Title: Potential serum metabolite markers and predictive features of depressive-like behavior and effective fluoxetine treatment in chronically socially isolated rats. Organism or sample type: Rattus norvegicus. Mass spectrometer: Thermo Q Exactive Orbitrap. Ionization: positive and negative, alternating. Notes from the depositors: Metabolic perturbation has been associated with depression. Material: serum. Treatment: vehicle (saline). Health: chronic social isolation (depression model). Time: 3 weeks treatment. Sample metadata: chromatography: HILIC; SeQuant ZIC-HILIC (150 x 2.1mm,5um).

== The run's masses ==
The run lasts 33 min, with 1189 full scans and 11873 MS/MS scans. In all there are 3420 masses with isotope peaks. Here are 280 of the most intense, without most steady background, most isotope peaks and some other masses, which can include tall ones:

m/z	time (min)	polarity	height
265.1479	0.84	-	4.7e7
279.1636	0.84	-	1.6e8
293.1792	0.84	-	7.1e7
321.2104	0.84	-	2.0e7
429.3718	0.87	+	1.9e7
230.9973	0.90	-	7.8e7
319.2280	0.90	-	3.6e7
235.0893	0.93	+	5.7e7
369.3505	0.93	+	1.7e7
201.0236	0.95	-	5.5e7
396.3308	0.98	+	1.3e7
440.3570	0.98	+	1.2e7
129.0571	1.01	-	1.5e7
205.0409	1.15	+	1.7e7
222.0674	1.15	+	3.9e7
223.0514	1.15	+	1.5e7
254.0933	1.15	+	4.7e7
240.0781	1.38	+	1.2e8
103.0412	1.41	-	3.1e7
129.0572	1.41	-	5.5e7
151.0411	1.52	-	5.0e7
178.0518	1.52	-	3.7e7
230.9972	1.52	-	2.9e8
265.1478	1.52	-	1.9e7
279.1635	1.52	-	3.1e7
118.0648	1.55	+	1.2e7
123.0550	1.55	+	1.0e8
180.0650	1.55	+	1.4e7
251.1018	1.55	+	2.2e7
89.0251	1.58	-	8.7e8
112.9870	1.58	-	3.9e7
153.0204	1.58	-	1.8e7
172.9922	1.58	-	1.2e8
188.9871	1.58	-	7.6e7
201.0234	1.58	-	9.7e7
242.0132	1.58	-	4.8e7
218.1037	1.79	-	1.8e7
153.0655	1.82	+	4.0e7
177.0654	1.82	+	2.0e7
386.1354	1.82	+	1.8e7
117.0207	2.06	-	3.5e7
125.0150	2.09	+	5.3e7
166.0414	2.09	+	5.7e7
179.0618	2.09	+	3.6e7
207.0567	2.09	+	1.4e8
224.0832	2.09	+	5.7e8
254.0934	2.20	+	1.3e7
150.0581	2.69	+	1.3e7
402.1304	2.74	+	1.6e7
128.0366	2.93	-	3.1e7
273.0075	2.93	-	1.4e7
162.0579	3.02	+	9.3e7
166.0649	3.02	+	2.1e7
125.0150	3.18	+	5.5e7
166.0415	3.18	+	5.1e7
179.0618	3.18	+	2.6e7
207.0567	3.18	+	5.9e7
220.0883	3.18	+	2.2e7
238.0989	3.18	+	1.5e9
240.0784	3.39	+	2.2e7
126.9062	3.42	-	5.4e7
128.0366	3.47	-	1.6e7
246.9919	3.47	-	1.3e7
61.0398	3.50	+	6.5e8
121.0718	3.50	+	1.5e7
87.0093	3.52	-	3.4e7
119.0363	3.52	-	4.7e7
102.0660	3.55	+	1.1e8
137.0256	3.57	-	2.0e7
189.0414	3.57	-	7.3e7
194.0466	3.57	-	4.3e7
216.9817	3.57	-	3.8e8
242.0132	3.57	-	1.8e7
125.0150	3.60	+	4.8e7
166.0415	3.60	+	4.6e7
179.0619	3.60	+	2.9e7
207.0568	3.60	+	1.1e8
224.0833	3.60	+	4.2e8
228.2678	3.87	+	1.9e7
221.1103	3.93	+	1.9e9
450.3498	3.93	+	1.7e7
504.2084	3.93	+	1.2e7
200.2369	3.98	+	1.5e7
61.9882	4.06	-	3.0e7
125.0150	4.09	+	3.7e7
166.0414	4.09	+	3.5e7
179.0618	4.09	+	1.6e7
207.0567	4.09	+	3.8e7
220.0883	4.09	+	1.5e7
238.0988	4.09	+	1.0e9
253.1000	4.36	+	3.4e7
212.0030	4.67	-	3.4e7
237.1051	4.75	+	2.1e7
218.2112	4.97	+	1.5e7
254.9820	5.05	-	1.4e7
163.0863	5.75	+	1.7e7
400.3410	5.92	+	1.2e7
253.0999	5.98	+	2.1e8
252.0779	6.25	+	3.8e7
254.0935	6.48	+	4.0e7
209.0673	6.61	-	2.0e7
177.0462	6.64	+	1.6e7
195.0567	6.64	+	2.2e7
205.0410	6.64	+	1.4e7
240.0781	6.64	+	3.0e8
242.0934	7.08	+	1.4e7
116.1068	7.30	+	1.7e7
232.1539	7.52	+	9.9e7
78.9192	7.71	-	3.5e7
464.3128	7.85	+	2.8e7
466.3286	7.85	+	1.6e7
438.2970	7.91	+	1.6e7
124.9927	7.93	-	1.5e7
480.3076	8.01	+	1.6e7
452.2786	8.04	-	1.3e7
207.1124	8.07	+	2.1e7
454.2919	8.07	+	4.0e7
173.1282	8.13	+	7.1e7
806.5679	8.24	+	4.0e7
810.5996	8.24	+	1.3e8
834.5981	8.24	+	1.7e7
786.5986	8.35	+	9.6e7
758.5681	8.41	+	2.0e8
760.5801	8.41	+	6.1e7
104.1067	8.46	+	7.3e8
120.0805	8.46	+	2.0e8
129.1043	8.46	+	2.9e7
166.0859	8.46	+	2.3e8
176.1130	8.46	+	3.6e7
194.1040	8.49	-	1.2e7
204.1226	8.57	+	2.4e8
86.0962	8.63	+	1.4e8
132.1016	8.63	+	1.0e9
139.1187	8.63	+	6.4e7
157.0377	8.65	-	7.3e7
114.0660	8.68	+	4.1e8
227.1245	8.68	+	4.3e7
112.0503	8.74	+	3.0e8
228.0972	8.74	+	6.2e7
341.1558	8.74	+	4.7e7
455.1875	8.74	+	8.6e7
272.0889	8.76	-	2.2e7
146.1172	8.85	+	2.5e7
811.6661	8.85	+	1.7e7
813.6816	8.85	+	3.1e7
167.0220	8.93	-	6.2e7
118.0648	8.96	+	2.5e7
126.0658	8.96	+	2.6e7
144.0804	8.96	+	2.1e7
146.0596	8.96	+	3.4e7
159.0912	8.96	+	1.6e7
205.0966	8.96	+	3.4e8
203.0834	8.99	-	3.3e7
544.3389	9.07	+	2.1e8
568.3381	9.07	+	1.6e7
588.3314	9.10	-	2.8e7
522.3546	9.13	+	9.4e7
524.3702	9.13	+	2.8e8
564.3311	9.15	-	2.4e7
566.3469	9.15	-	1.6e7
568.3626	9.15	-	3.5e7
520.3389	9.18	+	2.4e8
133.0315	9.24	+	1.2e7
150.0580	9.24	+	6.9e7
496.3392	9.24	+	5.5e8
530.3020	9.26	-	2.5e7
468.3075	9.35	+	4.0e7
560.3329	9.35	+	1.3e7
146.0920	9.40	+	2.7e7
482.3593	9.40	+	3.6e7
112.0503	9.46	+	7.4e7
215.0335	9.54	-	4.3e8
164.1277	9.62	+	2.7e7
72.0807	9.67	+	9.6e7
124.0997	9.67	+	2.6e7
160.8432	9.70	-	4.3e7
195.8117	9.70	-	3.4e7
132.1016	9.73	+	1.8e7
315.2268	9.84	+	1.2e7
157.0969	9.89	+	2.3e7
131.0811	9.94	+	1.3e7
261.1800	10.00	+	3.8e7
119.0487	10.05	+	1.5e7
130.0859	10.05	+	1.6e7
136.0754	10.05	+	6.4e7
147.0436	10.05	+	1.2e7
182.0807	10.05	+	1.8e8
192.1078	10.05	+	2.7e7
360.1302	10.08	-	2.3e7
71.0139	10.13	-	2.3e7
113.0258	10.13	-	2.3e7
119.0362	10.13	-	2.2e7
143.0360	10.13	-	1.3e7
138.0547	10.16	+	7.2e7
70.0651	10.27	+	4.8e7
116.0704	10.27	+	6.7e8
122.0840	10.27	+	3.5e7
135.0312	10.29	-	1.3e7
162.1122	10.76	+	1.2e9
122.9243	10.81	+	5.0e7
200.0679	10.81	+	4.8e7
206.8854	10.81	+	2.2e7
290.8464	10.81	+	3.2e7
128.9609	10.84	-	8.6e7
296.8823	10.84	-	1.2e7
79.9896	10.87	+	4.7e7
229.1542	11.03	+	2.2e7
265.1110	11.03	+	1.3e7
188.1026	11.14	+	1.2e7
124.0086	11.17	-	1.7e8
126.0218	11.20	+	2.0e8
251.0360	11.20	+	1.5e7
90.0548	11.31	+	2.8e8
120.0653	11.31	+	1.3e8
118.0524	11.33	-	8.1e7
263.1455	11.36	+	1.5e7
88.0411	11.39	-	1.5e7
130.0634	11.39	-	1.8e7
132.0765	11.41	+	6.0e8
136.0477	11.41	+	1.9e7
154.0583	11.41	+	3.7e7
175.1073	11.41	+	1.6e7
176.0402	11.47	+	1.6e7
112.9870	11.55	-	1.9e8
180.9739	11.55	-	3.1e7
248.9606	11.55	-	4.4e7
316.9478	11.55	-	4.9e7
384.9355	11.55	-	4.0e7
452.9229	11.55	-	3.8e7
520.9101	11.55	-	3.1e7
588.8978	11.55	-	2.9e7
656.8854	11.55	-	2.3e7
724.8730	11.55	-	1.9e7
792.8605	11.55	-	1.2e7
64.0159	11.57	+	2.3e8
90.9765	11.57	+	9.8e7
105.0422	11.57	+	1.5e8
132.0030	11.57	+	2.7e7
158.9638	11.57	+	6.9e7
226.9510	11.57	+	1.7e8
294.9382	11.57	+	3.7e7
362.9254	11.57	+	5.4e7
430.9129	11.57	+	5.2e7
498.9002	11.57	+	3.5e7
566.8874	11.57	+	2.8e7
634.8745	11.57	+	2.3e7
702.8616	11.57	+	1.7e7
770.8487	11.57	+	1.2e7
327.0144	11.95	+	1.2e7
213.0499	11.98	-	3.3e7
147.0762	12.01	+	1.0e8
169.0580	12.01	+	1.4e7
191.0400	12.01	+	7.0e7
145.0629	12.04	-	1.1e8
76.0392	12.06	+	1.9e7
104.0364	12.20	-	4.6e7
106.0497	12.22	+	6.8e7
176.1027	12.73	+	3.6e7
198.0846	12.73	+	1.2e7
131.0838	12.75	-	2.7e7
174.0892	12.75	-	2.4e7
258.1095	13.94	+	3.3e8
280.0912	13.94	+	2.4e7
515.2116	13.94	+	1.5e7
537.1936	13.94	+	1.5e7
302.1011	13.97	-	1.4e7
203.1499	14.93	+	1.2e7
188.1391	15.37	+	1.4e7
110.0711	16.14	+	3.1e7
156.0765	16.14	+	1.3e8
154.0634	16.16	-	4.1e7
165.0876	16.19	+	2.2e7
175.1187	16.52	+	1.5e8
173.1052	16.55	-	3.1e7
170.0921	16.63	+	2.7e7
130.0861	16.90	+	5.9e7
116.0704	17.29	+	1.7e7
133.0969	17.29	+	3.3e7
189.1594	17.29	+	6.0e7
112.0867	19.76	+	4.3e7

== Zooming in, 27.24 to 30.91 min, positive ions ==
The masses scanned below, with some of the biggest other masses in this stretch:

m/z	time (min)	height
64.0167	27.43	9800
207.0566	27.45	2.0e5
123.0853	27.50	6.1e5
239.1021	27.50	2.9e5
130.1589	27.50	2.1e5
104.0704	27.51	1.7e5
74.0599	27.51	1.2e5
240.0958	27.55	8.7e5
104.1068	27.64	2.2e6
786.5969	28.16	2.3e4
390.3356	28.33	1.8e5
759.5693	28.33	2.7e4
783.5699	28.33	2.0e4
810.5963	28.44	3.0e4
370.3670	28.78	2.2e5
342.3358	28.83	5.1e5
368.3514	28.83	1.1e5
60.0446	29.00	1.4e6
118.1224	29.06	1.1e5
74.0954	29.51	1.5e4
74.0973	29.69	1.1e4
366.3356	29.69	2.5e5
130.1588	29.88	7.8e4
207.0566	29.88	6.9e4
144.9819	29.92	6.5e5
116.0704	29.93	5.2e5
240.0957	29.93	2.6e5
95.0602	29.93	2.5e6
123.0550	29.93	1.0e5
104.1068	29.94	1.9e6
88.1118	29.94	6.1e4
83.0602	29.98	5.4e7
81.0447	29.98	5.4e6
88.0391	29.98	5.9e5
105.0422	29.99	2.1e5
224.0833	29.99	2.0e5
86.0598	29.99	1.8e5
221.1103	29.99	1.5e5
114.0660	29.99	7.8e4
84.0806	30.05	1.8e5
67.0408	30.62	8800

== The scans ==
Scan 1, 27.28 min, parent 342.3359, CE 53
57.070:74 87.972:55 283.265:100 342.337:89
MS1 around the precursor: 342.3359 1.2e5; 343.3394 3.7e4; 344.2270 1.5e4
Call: Mass differences fit C3H9N to 283.265. Ion formula C21H44NO2+; adduct and structure open.

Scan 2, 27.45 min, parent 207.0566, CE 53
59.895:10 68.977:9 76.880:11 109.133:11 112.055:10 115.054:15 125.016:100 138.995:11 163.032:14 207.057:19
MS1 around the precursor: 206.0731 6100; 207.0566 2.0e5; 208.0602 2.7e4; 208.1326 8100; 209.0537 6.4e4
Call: Mass differences fit C5H8 to 138.995. Ion formula probably C12H12ClO+.

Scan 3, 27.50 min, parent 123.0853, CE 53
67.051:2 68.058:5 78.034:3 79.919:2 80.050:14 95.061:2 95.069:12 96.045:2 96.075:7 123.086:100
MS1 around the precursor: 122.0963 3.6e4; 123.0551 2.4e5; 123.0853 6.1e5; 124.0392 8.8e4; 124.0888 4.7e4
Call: Mass differences fit HCN to 96.075. Formula: undetermined. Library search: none.

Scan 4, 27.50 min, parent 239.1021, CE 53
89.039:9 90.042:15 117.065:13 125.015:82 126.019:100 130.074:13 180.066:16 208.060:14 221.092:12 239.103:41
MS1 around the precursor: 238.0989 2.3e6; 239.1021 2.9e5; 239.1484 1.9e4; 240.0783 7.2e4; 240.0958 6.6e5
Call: Mass differences fit H2O to 221.092. Ion formula C13H17ClNO+; adduct and structure open. What was isolated is the M+1 isotope of that ion.

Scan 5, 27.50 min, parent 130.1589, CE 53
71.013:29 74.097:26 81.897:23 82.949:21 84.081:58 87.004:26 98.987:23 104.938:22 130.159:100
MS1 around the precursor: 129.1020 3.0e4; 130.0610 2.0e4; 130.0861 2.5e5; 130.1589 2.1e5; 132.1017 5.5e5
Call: Mass differences fit C4H8 to 74.097. Ion formula probably C8H20N+. Much of the strong signal is not assigned to this ion. The spectrum may be mixed.

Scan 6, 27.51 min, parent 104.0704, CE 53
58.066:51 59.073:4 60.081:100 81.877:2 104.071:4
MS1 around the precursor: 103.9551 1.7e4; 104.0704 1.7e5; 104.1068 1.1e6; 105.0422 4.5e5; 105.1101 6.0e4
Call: Mass differences fit CO2 to 60.081, CH2O2 to 58.066. Ion C4H10NO2+, likely [M+H]+ of C4H9NO2; structure open. The spectrum may be mixed.

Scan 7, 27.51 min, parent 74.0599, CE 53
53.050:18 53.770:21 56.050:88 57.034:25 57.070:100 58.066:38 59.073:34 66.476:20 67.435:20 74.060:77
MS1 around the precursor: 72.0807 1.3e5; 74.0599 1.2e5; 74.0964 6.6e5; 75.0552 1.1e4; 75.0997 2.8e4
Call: Mass differences fit H2O to 56.050. Ion formula probably C3H8NO+. The call may need more than this one scan. The spectrum may be mixed.

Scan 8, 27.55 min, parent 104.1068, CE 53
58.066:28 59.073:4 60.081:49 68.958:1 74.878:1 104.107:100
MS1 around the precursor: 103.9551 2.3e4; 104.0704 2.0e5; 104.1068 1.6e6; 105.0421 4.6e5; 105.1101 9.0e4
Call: Mass differences fit C2H6O to 58.066. [M]+ of C5H14NO; best candidate, uncertain: Choline, C[N+](C)(C)CCO. Class: Organonitrogen compounds.
Ranked candidates for C5H14NO [M]+:
  Choline, C[N+](C)(C)CCO, p=0.67
  not listed, p=0.33

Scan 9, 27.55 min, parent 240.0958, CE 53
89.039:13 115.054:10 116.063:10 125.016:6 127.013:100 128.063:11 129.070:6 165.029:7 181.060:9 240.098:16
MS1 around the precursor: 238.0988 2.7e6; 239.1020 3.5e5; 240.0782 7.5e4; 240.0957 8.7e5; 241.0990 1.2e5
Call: Ion formula C13H17ClNO+; adduct and structure open. What was isolated is the M+2 isotope of that ion.

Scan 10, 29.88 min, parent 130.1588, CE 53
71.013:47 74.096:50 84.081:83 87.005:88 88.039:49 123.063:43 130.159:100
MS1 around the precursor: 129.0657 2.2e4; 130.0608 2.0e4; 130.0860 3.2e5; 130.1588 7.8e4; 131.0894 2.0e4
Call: Mass differences fit C4H8 to 74.096. Ion formula probably C8H20N+. Much of the strong signal is not assigned to this ion. The spectrum may be mixed.

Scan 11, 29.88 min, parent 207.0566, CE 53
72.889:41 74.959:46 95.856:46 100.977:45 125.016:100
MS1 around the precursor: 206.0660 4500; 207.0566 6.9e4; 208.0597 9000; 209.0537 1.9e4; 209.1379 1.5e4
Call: Ion formula C12H12ClO+; adduct and structure open. Another ion of the same compound would help confirm this. Much of the strong signal is not assigned to this ion.

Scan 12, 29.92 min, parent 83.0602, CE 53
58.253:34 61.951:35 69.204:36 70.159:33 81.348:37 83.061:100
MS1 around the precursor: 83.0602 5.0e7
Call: Ion formula C4H7N2+; adduct and structure open. A better scan would help confirm this. Much of the strong signal is not assigned to this ion.

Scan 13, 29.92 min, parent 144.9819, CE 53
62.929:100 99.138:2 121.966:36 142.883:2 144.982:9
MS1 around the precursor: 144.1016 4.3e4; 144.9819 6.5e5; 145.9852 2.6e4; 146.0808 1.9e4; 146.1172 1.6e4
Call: Reads as inorganic or metal-containing ion.

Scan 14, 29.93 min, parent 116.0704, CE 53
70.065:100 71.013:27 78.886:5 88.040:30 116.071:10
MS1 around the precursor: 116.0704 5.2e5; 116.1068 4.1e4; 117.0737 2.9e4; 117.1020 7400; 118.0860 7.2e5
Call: Mass differences fit C2H4 to 88.040, C2H7N to 71.013, CH2O2 to 70.065. [M+H]+ of C5H9NO2; best candidate, uncertain: Proline, O=C(O)C1CCCN1. Class: Carboxylic acids and derivatives.
Ranked candidates for C5H9NO2 [M+H]+:
  Proline, O=C(O)C1CCCN1, p=0.59
  not listed, p=0.41

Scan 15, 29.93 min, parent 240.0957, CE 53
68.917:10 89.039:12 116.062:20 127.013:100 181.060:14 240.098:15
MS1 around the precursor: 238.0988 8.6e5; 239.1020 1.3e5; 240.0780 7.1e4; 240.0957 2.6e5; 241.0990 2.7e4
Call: Ion formula C13H17ClNO+; adduct and structure open. What was isolated is the M+2 isotope of that ion.

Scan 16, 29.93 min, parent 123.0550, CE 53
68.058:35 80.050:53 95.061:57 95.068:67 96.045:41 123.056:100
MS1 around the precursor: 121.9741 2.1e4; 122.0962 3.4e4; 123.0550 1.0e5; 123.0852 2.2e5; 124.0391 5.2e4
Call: Mass differences fit HCN to 96.045, CO to 95.061, HNCO to 80.050. Ion C6H7N2O+, likely [M+H]+ of C6H6N2O; structure open. The spectrum may be mixed.
Ranked candidates for C6H6N2O [M+H]+:
  Isonicotinamide, NC(=O)c1ccncc1, p=0.36
  Nicotinamide, NC(=O)c1cccnc1, p=0.22
  1,6-dihydropyrano[3,2-d]pyrazole, C1=Cc2cn[nH]c2OC1, p=0.05
  not listed, p=0.37

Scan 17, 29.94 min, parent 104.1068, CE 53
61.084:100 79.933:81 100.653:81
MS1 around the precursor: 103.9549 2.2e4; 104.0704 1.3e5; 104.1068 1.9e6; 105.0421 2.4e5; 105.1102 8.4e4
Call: Ion formula probably C5H14NO+. A better scan would help confirm this. Much of the strong signal is not assigned to this ion.

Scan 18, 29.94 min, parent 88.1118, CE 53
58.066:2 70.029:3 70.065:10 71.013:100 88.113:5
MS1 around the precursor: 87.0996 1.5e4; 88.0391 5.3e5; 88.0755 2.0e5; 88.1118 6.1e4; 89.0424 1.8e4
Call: Ion formula probably C5H14N+. Much of the strong signal is not assigned to this ion. The spectrum may be mixed.

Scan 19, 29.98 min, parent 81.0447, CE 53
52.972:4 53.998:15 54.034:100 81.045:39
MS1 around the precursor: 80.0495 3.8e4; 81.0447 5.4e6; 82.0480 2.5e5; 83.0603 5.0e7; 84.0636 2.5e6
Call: Mass differences fit HCN to 54.034. Ion C4H5N2+, likely [M+H]+ of C4H4N2; structure open.
Ranked candidates for C4H4N2 [M+H]+:
  Pyrimidine, c1cncnc1, p=0.37
  Pyrazine, c1cnccn1, p=0.16
  Pyridazine, c1ccnnc1, p=0.05
  not listed, p=0.42

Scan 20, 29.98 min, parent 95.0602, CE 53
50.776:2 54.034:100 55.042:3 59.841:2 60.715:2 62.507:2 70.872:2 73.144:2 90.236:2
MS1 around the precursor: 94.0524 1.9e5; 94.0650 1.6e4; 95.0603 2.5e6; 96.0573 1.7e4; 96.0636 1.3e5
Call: Ion formula C5H7N2+; adduct and structure open.

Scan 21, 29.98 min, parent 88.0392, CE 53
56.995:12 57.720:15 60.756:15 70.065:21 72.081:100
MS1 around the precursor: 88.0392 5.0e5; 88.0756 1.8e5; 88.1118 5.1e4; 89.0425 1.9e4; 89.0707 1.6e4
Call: Ion formula C3H6NO2+; adduct and structure open. Much of the strong signal is not assigned to this ion.

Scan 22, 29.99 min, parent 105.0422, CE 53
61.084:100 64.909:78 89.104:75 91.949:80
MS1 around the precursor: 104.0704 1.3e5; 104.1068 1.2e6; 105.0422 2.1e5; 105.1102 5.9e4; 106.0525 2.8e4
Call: Ion formula probably C4H6N2Na+. Another ion of the same compound would help confirm this. Much of the strong signal is not assigned to this ion.

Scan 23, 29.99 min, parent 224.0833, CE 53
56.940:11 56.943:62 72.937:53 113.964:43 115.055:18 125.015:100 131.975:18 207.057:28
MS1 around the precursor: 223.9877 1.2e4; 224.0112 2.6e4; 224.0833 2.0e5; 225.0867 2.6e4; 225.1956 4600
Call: Mass differences fit NH3 to 207.057. Ion formula C12H15ClNO+; adduct and structure open. Much of the strong signal is not assigned to this ion.

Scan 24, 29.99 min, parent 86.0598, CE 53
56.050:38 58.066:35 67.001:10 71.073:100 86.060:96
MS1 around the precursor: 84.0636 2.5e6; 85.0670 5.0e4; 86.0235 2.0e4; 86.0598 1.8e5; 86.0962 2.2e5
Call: Mass differences fit CO to 58.066, CH2O to 56.050. Ion C4H8NO+, likely [M+H]+ of C4H7NO; structure open. The spectrum may be mixed.

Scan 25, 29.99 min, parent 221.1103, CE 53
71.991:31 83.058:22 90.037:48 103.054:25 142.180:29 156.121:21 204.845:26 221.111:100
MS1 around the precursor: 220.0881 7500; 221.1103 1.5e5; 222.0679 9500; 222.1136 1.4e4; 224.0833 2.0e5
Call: [M+H]+ of C12H16N2S; best candidate, uncertain: Xylazine, Cc1cccc(C)c1NC1=NCCCS1. Class: Benzene and substituted derivatives.
Ranked candidates for C12H16N2S [M+H]+:
  Xylazine, Cc1cccc(C)c1NC1=NCCCS1, p=0.64
  not listed, p=0.36

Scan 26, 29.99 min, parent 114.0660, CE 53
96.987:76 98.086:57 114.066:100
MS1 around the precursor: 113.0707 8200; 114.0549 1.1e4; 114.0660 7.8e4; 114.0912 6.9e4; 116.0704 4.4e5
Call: Ion formula probably C4H8N3O+. A better scan would help confirm this. The spectrum may be mixed.

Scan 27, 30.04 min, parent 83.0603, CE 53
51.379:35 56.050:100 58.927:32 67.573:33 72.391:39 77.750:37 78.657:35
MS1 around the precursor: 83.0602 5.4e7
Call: Mass differences fit HCN to 56.050. Ion formula C4H7N2+; adduct and structure open. A better scan would help confirm this. Much of the strong signal is not assigned to this ion.

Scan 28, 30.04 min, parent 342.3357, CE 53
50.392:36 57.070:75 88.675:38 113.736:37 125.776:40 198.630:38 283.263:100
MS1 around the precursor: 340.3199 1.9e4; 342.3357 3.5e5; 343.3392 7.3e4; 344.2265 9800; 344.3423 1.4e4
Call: Mass differences fit C3H9N to 283.263. [M]+ of C21H44NO2; a weak lead is hexadecanoylcholine, CCCCCCCCCCCCCCCC(=O)OCC[N+](C)(C)C or something close to it. Much of the strong signal is not assigned to this ion.

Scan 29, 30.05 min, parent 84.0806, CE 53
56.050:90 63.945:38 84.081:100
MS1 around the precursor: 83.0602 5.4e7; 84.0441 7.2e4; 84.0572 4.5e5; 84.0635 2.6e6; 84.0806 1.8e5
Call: Mass differences fit C2H4 to 56.050. Ion formula C5H10N+; adduct and structure open. A better scan would help confirm this. The spectrum may be mixed.
Ranked candidates for C5H11NO [M+H-H2O]+:
  N-Butylformamide, CCCCNC=O, p=0.16
  Diethylformamide, CCN(C=O)CC, p=0.03
  not listed, p=0.81

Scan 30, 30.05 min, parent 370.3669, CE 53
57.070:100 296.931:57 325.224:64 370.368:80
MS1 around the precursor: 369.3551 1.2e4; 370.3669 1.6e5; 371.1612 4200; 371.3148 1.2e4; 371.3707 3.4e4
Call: Ion formula C23H48NO2+; adduct and structure open.

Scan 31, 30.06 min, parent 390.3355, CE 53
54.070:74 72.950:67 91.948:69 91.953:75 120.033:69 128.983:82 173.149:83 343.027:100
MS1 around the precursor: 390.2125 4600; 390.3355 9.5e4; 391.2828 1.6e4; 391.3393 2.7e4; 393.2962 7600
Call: Ion formula probably C25H44NO2+. A better scan would help confirm this. Much of the strong signal is not assigned to this ion.

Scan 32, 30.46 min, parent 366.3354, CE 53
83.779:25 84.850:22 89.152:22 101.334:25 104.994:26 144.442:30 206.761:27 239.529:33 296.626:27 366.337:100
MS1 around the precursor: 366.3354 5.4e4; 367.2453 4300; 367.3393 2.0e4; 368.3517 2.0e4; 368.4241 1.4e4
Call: Ion formula probably C23H44NO2+. A better scan would help confirm this. Much of the strong signal is not assigned to this ion.

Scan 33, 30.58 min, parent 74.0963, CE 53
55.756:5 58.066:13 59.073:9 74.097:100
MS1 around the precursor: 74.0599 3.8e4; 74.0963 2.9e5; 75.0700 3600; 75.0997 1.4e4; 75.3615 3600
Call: Ion formula C4H12N+; adduct and structure open. Class: Organonitrogen compounds.

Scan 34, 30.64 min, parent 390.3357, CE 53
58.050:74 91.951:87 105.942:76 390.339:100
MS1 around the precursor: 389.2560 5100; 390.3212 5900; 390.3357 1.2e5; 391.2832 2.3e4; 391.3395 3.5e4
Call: Ion formula probably C25H44NO2+. A better scan would help confirm this. Much of the strong signal is not assigned to this ion.

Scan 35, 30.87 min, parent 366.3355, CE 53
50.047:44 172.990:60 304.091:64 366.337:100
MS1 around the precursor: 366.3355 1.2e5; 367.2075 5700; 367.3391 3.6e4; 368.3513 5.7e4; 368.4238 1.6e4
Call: Ion formula probably C23H44NO2+. A better scan would help confirm this. Much of the strong signal is not assigned to this ion.

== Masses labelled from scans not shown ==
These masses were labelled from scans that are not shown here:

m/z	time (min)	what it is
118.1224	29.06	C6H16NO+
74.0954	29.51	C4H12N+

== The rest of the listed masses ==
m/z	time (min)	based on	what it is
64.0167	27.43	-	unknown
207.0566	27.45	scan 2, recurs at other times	tentatively C12H12ClO+ (perhaps background, or a peak's tail)
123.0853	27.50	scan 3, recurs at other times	unknown (perhaps background, or a peak's tail)
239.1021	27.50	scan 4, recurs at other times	perhaps an isotope peak of C13H17ClNO+ (perhaps background, or a peak's tail)
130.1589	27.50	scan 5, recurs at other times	tentatively C8H20N+ (the spectrum may be mixed) (perhaps background, or a peak's tail)
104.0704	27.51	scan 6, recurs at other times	probably C4H9NO2 [M+H]+ (the spectrum may be mixed) (perhaps background, or a peak's tail)
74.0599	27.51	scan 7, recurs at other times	tentatively C3H8NO+ (the spectrum may be mixed) (perhaps background, or a peak's tail)
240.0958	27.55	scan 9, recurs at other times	perhaps an isotope peak of C13H17ClNO+ (perhaps background, or a peak's tail)
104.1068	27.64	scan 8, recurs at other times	tentatively Choline, C5H14NO [M]+ (perhaps background, or a peak's tail)
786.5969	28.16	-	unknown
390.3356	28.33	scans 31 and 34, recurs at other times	tentatively C25H44NO2+ (the spectrum may be mixed) (perhaps background, or a peak's tail)
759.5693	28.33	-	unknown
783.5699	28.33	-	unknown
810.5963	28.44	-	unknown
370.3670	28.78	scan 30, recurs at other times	probably C23H48NO2+ (perhaps background, or a peak's tail)
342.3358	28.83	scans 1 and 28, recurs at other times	tentatively hexadecanoylcholine or an isomer, C21H44NO2 [M]+ (the spectrum may be mixed) (perhaps background, or a peak's tail)
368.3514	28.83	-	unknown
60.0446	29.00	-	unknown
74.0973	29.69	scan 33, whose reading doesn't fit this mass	unknown
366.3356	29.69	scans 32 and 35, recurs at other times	tentatively C23H44NO2+ (the spectrum may be mixed) (perhaps background, or a peak's tail)
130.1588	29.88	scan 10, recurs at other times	tentatively C8H20N+ (the spectrum may be mixed) (perhaps background, or a peak's tail)
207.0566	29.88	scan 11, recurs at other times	probably C12H12ClO+ (the spectrum may be mixed) (perhaps background, or a peak's tail)
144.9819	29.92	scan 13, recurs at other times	probably an inorganic or metal-containing ion (perhaps background, or a peak's tail)
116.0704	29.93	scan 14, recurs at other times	tentatively Proline, C5H9NO2 [M+H]+ (perhaps background, or a peak's tail)
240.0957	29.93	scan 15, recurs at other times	perhaps an isotope peak of C13H17ClNO+ (perhaps background, or a peak's tail)
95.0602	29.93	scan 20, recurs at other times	C5H7N2+ (perhaps background, or a peak's tail)
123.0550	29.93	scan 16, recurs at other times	probably C6H6N2O [M+H]+ (the spectrum may be mixed) (perhaps background, or a peak's tail)
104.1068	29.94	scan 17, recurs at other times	tentatively C5H14NO+ (the spectrum may be mixed) (perhaps background, or a peak's tail)
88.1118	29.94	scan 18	tentatively C5H14N+ (the spectrum may be mixed)
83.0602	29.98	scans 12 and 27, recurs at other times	probably C4H7N2+ (the spectrum may be mixed) (perhaps background, or a peak's tail)
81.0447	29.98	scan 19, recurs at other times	probably C4H4N2 [M+H]+ (perhaps background, or a peak's tail)
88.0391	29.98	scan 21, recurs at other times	probably C3H6NO2+ (the spectrum may be mixed) (perhaps background, or a peak's tail)
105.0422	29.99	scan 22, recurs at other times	tentatively C4H6N2Na+ (the spectrum may be mixed) (perhaps background, or a peak's tail)
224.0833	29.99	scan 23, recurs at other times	probably C12H15ClNO+ (the spectrum may be mixed) (perhaps background, or a peak's tail)
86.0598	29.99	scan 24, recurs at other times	probably C4H7NO [M+H]+ (the spectrum may be mixed) (perhaps background, or a peak's tail)
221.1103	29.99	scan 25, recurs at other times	tentatively Xylazine, C12H16N2S [M+H]+ (perhaps background, or a peak's tail)
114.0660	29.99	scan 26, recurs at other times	tentatively C4H8N3O+ (the spectrum may be mixed) (perhaps background, or a peak's tail)
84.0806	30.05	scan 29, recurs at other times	probably C5H10N+ (the spectrum may be mixed) (perhaps background, or a peak's tail)
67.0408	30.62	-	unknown